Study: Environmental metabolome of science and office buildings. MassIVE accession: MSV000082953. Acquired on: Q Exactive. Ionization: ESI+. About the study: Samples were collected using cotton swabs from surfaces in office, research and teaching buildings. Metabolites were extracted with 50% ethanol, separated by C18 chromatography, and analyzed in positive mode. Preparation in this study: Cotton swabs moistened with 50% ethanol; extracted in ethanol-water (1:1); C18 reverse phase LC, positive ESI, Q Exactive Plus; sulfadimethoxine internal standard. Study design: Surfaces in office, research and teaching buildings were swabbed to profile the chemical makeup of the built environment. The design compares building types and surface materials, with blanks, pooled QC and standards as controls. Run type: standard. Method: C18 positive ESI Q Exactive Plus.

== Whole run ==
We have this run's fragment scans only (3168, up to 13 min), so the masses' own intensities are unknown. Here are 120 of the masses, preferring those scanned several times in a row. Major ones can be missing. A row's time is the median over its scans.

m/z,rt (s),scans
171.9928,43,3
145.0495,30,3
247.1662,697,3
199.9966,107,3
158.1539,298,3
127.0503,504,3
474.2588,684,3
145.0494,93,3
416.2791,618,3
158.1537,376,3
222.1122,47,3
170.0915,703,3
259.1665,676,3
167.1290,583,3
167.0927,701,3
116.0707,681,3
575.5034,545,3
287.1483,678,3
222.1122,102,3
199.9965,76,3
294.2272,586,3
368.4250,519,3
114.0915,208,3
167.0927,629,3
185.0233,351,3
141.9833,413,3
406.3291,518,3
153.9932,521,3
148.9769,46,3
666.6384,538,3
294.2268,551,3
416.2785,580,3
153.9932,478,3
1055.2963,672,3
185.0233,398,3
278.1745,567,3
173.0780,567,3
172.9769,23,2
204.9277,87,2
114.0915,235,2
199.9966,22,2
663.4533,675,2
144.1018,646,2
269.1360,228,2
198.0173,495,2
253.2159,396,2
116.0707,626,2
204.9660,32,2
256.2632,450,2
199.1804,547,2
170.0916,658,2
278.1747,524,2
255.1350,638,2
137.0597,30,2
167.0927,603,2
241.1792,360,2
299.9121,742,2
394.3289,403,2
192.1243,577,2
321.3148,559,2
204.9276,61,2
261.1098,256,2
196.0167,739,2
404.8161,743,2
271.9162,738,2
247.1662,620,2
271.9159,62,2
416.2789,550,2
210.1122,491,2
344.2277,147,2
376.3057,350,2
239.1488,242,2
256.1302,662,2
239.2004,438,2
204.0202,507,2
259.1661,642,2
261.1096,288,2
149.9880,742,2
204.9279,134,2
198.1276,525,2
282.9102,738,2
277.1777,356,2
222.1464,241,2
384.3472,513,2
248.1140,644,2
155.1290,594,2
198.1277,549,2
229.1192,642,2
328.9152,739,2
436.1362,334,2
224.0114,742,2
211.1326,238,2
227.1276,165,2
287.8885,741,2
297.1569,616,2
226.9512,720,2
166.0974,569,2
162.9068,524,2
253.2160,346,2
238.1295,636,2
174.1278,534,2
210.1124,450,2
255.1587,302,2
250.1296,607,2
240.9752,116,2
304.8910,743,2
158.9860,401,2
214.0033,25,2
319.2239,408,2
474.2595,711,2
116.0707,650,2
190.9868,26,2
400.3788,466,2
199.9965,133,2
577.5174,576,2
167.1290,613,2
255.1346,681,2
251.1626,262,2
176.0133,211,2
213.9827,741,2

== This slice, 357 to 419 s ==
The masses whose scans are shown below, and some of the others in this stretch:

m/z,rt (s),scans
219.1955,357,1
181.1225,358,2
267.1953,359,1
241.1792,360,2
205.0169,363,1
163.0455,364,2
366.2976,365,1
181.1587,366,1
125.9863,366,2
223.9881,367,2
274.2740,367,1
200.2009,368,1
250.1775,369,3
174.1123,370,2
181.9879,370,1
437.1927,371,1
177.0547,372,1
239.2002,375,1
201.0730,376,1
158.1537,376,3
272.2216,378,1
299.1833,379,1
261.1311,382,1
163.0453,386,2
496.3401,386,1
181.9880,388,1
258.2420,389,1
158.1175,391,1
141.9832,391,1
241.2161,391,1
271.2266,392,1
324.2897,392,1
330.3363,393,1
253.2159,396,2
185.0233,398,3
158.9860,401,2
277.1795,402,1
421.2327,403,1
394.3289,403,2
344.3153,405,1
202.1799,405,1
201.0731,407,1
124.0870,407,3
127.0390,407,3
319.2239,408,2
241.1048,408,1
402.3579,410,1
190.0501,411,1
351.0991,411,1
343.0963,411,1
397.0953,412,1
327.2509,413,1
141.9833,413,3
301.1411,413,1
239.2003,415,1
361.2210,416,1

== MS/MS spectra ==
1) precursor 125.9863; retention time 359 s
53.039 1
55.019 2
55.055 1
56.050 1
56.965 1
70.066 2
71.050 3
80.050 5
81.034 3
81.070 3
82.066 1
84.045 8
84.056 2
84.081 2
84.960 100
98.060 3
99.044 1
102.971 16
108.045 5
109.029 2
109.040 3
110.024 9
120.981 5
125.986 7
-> Probably not a sample metabolite as such: calcium adduct ion, CaC3H4NO2+. (p = 0.65)

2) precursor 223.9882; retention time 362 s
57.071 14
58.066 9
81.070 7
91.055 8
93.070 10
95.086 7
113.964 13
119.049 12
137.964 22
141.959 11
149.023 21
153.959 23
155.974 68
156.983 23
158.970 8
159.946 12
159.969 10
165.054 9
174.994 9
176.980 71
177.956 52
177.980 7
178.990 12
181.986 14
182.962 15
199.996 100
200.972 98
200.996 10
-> Reads as inorganic or metal-containing ion. (p = 0.80)

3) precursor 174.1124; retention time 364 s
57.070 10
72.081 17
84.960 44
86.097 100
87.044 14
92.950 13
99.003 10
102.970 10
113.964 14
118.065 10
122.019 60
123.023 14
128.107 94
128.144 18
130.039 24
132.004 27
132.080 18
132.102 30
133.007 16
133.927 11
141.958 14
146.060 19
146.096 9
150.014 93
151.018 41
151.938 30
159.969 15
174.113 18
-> Likely formula C8H15NO3 ([M+H]+, ion C8H16NO3+).

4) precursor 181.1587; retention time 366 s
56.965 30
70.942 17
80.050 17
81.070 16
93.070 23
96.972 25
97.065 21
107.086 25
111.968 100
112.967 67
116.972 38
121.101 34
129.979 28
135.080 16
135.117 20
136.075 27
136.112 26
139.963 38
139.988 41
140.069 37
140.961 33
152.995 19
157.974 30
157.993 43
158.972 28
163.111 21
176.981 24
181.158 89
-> Ion formula probably C12H21O+. Some main peaks are unassigned, so the spectrum may be mixed.

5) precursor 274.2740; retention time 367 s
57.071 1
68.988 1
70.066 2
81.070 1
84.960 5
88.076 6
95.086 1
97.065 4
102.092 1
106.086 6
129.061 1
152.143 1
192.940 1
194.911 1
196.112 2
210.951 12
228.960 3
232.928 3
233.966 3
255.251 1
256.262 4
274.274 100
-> Composition C16H36NO2+; not identified further.

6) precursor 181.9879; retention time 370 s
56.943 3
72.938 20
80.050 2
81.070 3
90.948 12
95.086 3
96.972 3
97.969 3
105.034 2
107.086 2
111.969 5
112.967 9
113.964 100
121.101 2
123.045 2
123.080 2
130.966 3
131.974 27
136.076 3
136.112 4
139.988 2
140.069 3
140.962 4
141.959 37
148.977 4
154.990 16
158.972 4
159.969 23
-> Reads as inorganic or metal-containing ion. (p = 0.80)

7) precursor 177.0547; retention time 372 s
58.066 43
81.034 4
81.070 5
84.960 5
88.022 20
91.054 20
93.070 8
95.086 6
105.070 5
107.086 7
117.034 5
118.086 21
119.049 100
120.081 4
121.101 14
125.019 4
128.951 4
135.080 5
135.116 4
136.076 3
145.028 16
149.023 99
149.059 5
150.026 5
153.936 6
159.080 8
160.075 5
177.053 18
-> Composition C10H9O3+; not identified further. (p = 0.94).
Peaks: 81.034: C5H5O+ (loss of C5H4O2); 91.054: C7H7+ (loss of C3H2O3); 93.070: C7H9+ (loss of C3O3); 105.070: C8H9+ (loss of C2O3); 117.034: C8H5O+ (loss of C2H4O2); 119.049: C8H7O+ (loss of C2H2O2); 145.028: C9H5O2+ (loss of CH4O); 149.023: C8H5O3+ (loss of C2H4); 149.059: C9H9O2+ (loss of CO); 177.053: C10H9O3+ (precursor)

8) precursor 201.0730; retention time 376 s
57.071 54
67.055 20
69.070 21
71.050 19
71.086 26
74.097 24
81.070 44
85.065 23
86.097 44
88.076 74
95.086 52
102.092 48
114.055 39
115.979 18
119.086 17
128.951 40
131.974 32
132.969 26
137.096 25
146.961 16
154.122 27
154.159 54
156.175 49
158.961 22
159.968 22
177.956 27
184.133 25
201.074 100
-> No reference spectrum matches. No formula scored well. By mass alone: 85.065 C5H9O+, 71.086 C5H11+, 71.050 C4H7O+, 69.070 C5H9+, 57.071 C4H9+.

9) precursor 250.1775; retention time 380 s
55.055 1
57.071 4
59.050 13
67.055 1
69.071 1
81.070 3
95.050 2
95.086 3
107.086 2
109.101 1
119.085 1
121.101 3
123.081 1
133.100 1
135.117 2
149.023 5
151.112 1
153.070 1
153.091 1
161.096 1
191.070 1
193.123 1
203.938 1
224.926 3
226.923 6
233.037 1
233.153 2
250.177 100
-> Composition C13H25NNaO2+; not identified further. Another ion of the same compound would help confirm this. (p = 0.98).
Peaks: 55.055: C4H7+; 57.071: C4H9+; 59.050: C3H7O+; 67.055: C5H7+; 69.071: C5H9+; 81.070: C6H9+; 95.050: C6H7O+; 95.086: C7H11+; 107.086: C8H11+; 109.101: C8H13+; 119.085: C9H11+; 121.101: C9H13+; 123.081: C8H11O+; 133.100: C10H13+; 135.117: C10H15+; 151.112: C10H15O+; 153.091: C9H13O2+; 250.177: C13H25NNaO2+ (precursor)

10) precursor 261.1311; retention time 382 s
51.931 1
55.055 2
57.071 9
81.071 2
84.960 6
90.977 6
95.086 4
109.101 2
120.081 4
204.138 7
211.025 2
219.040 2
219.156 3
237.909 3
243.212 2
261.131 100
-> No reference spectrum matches. No formula scored well. By mass alone: 120.081 C8H10N+, 109.101 C8H13+, 95.086 C7H11+, 81.071 C6H9+, 57.071 C4H9+, 55.055 C4H7+.

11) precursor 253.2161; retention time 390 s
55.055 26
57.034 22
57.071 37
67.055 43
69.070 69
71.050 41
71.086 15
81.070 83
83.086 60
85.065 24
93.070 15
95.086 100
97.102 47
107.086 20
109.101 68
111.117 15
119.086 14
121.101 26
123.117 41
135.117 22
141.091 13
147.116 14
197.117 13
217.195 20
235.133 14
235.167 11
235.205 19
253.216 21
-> Composition C16H29O2+; not identified further. (p = 1.00). Class: Fatty Acyls.
Peaks: 55.055: C4H7+; 57.034: C3H5O+; 57.071: C4H9+; 67.055: C5H7+; 69.070: C5H9+; 71.050: C4H7O+; 71.086: C5H11+; 81.070: C6H9+; 83.086: C6H11+; 85.065: C5H9O+; 93.070: C7H9+; 95.086: C7H11+; 97.102: C7H13+; 107.086: C8H11+; 109.101: C8H13+; 111.117: C8H15+; 119.086: C9H11+; 121.101: C9H13+; 123.117: C9H15+; 135.117: C10H15+; 141.091: C8H13O2+; 217.195: C16H25+ (loss of 2 H2O); 235.205: C16H27O+ (loss of H2O); 253.216: C16H29O2+ (precursor)

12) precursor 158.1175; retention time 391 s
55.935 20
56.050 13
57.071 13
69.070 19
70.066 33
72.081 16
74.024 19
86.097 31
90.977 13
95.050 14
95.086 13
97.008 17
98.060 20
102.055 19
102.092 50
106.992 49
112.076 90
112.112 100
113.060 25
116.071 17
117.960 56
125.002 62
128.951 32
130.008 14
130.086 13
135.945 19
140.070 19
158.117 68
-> Composition C8H16NO2+; not identified further. (p = 0.96).
Peaks: 56.050: C3H6N+; 57.071: C4H9+; 69.070: C5H9+ (loss of C3H7NO2); 70.066: C4H8N+ (loss of C4H8O2); 72.081: C4H10N+ (loss of C4H6O2); 74.024: C2H4NO2+ (loss of C6H12); 86.097: C5H12N+ (loss of C3H4O2); 95.050: C6H7O+; 95.086: C7H11+ (loss of CH5NO2); 98.060: C5H8NO+ (loss of C3H8O); 102.055: C4H8NO2+ (loss of C4H8); 102.092: C5H12NO+ (loss of C3H4O); 112.076: C6H10NO+ (loss of C2H6O); 112.112: C7H14N+ (loss of CH2O2); 113.060: C6H9O2+ (loss of C2H7N); 116.071: C5H10NO2+ (loss of C3H6); 130.086: C6H12NO2+ (loss of C2H4); 158.117: C8H16NO2+ (precursor)

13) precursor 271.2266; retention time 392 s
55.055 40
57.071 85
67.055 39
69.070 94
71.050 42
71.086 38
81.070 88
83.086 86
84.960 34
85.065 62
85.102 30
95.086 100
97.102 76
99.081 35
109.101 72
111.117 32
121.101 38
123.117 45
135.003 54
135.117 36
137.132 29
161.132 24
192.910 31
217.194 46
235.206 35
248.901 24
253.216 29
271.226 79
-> Composition C16H31O3+; not identified further. (p = 1.00). Class: Fatty Acyls.
Peaks: 55.055: C4H7+; 57.071: C4H9+; 67.055: C5H7+; 69.070: C5H9+; 71.050: C4H7O+; 71.086: C5H11+; 81.070: C6H9+; 83.086: C6H11+; 85.065: C5H9O+; 85.102: C6H13+; 95.086: C7H11+; 97.102: C7H13+; 99.081: C6H11O+; 109.101: C8H13+; 111.117: C8H15+; 121.101: C9H13+; 123.117: C9H15+; 135.117: C10H15+; 137.132: C10H17+; 235.206: C16H27O+ (loss of 2 H2O); 253.216: C16H29O2+ (loss of H2O); 271.226: C16H31O3+ (precursor)

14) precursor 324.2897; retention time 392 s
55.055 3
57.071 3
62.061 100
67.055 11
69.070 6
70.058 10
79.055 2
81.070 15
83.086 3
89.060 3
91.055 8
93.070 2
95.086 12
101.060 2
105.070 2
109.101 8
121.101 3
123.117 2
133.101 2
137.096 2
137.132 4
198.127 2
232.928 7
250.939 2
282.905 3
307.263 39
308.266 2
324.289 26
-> N-acylethanolamine; NAE 18:2; C20H37NO2; [M+H]+.
Peaks: 62.061: C2H8NO+; 67.055: C5H7+; 69.070: C5H9+; 81.070: C6H9+; 91.055: C7H7+; 95.086: C7H11+; 109.101: C8H13+; 307.263: C20H35O2+ (loss of NH3); 324.289: C20H38NO2+ (precursor)

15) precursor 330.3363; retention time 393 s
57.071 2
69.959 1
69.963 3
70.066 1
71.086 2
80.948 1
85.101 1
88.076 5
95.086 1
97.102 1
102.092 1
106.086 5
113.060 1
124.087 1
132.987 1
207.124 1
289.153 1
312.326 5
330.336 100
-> Likely formula C20H43NO2 ([M+H]+, ion C20H44NO2+). (p = 0.75).
Chance of each structure: 2-[hexadecyl(2-hydroxyethyl)amino]ethanol, CCCCCCCCCCCCCCCCN(CCO)CCO as [M+H]+, p=38%; eicosanoate, CCCCCCCCCCCCCCCCCCCC(=O)O as [M+NH4]+, p=23%; something else, p=39%
Peaks: 57.071: C4H9+; 70.066: C4H8N+; 71.086: C5H11+; 85.101: C6H13+; 88.076: C4H10NO+; 95.086: C7H11+; 97.102: C7H13+; 102.092: C5H12NO+; 106.086: C4H12NO2+; 312.326: C20H42NO+ (loss of H2O); 330.336: C20H44NO2+ (precursor)

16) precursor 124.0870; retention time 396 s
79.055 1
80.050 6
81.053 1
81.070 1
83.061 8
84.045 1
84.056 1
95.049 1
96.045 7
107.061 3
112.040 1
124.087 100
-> Composition C6H10N3+; not identified further. (p = 1.00).
Peaks: 80.050: C5H6N+ (loss of CH4N2); 83.061: C4H7N2+ (loss of C2H3N); 84.056: C3H6N3+ (loss of C3H4); 107.061: C6H7N2+ (loss of NH3); 124.087: C6H10N3+ (precursor)

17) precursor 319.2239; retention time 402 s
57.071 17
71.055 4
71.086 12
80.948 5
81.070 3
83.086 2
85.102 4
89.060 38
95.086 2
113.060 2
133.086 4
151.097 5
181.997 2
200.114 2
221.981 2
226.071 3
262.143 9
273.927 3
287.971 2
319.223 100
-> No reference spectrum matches. Candidate ion formulas, none certain: C15H31N2O5+, score 0.10. By mass alone: 95.086 C7H11+, 89.060 C4H9O2+, 85.102 C6H13+, 83.086 C6H11+, 81.070 C6H9+, 71.086 C5H11+, 57.071 C4H9+.

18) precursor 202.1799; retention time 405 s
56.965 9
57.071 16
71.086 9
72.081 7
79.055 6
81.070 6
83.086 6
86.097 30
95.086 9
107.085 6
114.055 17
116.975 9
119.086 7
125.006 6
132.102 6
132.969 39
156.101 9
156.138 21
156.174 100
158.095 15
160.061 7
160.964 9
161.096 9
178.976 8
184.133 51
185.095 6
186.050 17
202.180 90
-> Likely formula C11H23NO2 ([M+H]+, ion C11H24NO2+). (p = 0.98). Class: Carboxylic acids and derivatives.
Peaks: 57.071: C4H9+; 71.086: C5H11+; 72.081: C4H10N+; 79.055: C6H7+; 81.070: C6H9+; 83.086: C6H11+; 86.097: C5H12N+; 95.086: C7H11+; 107.085: C8H11+; 132.102: C6H14NO2+ (loss of C5H10); 156.138: C9H18NO+ (loss of C2H6O); 156.174: C10H22N+ (loss of CH2O2); 202.180: C11H24NO2+ (precursor)

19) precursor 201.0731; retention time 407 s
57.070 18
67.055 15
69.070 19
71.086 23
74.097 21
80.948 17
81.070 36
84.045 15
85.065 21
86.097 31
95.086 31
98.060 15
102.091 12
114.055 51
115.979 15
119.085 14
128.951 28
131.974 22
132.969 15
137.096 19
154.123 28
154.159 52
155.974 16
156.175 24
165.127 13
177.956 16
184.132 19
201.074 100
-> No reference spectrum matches. No formula scored well. By mass alone: 98.060 C5H8NO+, 85.065 C5H9O+, 71.086 C5H11+, 69.070 C5H9+, 57.070 C4H9+.

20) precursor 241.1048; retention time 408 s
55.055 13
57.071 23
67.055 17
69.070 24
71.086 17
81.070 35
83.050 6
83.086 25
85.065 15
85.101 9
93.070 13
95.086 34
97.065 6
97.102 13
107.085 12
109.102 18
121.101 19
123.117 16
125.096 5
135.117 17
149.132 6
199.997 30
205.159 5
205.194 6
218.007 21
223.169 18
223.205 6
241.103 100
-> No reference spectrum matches. No formula scored well. By mass alone: 109.102 C8H13+, 97.102 C7H13+, 97.065 C6H9O+, 95.086 C7H11+, 85.101 C6H13+, 85.065 C5H9O+, 83.086 C6H11+, 83.050 C5H7O+, 81.070 C6H9+, 71.086 C5H11+, 69.070 C5H9+, 67.055 C5H7+, 57.071 C4H9+, 55.055 C4H7+.

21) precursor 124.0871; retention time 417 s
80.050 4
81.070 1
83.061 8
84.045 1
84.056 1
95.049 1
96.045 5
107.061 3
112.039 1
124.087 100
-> Composition C6H10N3+; not identified further. (p = 1.00).
Peaks: 80.050: C5H6N+ (loss of CH4N2); 83.061: C4H7N2+ (loss of C2H3N); 84.056: C3H6N3+ (loss of C3H4); 107.061: C6H7N2+ (loss of NH3); 124.087: C6H10N3+ (precursor)

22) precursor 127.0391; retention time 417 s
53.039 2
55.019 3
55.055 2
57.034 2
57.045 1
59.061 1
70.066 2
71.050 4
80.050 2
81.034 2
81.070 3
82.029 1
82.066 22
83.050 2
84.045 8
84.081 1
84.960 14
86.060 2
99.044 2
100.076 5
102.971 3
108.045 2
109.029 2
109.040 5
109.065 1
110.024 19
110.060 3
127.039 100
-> Composition C6H7O3+; not identified further. A better scan would help confirm this.

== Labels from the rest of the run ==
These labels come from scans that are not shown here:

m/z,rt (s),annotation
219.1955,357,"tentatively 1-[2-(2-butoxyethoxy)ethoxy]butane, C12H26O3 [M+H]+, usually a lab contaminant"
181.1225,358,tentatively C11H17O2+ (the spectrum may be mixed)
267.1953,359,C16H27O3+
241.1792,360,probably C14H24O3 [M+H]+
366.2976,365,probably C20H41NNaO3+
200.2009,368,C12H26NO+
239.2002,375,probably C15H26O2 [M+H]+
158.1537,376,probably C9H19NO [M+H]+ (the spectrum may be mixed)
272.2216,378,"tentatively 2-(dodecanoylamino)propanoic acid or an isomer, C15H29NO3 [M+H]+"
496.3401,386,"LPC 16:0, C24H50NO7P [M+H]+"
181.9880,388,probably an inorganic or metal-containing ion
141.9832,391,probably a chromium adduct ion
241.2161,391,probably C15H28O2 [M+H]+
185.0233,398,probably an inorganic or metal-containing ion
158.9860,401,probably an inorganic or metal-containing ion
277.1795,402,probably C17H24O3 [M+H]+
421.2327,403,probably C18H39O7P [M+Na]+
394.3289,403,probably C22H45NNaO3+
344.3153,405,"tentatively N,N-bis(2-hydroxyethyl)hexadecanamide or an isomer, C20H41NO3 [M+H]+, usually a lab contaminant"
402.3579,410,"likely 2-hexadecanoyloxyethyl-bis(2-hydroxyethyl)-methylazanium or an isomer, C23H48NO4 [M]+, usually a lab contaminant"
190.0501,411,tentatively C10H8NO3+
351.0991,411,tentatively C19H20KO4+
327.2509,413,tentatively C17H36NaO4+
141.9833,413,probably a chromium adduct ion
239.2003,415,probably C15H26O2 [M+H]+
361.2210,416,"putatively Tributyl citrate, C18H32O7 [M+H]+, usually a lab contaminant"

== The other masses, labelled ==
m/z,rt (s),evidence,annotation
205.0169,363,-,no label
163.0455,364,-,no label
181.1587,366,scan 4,tentatively C12H21O+ (the spectrum may be mixed)
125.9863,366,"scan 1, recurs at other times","probably a calcium adduct ion (perhaps background, or a peak's tail)"
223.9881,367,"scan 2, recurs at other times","probably an inorganic or metal-containing ion (perhaps background, or a peak's tail)"
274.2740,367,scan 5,probably C16H36NO2+
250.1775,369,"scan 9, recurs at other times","probably C13H25NNaO2+ (perhaps background, or a peak's tail)"
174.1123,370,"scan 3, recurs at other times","probably C8H15NO3 [M+H]+ (perhaps background, or a peak's tail)"
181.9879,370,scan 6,probably an inorganic or metal-containing ion
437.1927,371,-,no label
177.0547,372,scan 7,C10H9O3+
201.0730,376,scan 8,no label
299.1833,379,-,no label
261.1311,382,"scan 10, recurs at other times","no label (perhaps background, or a peak's tail)"
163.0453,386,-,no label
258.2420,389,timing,probably [M+NH4]+ of the molecule that gives 241.2161 (C15H28O2)
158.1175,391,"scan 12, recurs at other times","C8H16NO2+ (perhaps background, or a peak's tail)"
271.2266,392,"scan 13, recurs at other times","C16H31O3+ (perhaps background, or a peak's tail)"
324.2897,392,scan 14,"NAE 18:2, C20H37NO2 [M+H]+"
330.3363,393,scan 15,probably C20H43NO2 [M+H]+
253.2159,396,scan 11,C16H29O2+
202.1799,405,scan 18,probably C11H23NO2 [M+H]+
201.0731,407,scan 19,no label
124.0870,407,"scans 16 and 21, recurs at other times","C6H10N3+ (perhaps background, or a peak's tail)"
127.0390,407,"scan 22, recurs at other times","probably C6H7O3+ (perhaps background, or a peak's tail)"
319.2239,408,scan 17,no label
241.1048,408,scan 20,no label
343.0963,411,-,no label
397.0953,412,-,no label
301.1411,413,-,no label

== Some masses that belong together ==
- At 391 s, 2 masses probably come from one molecule, C15H28O2: 241.2161 [M+H]+ and 258.2420 [M+NH4]+.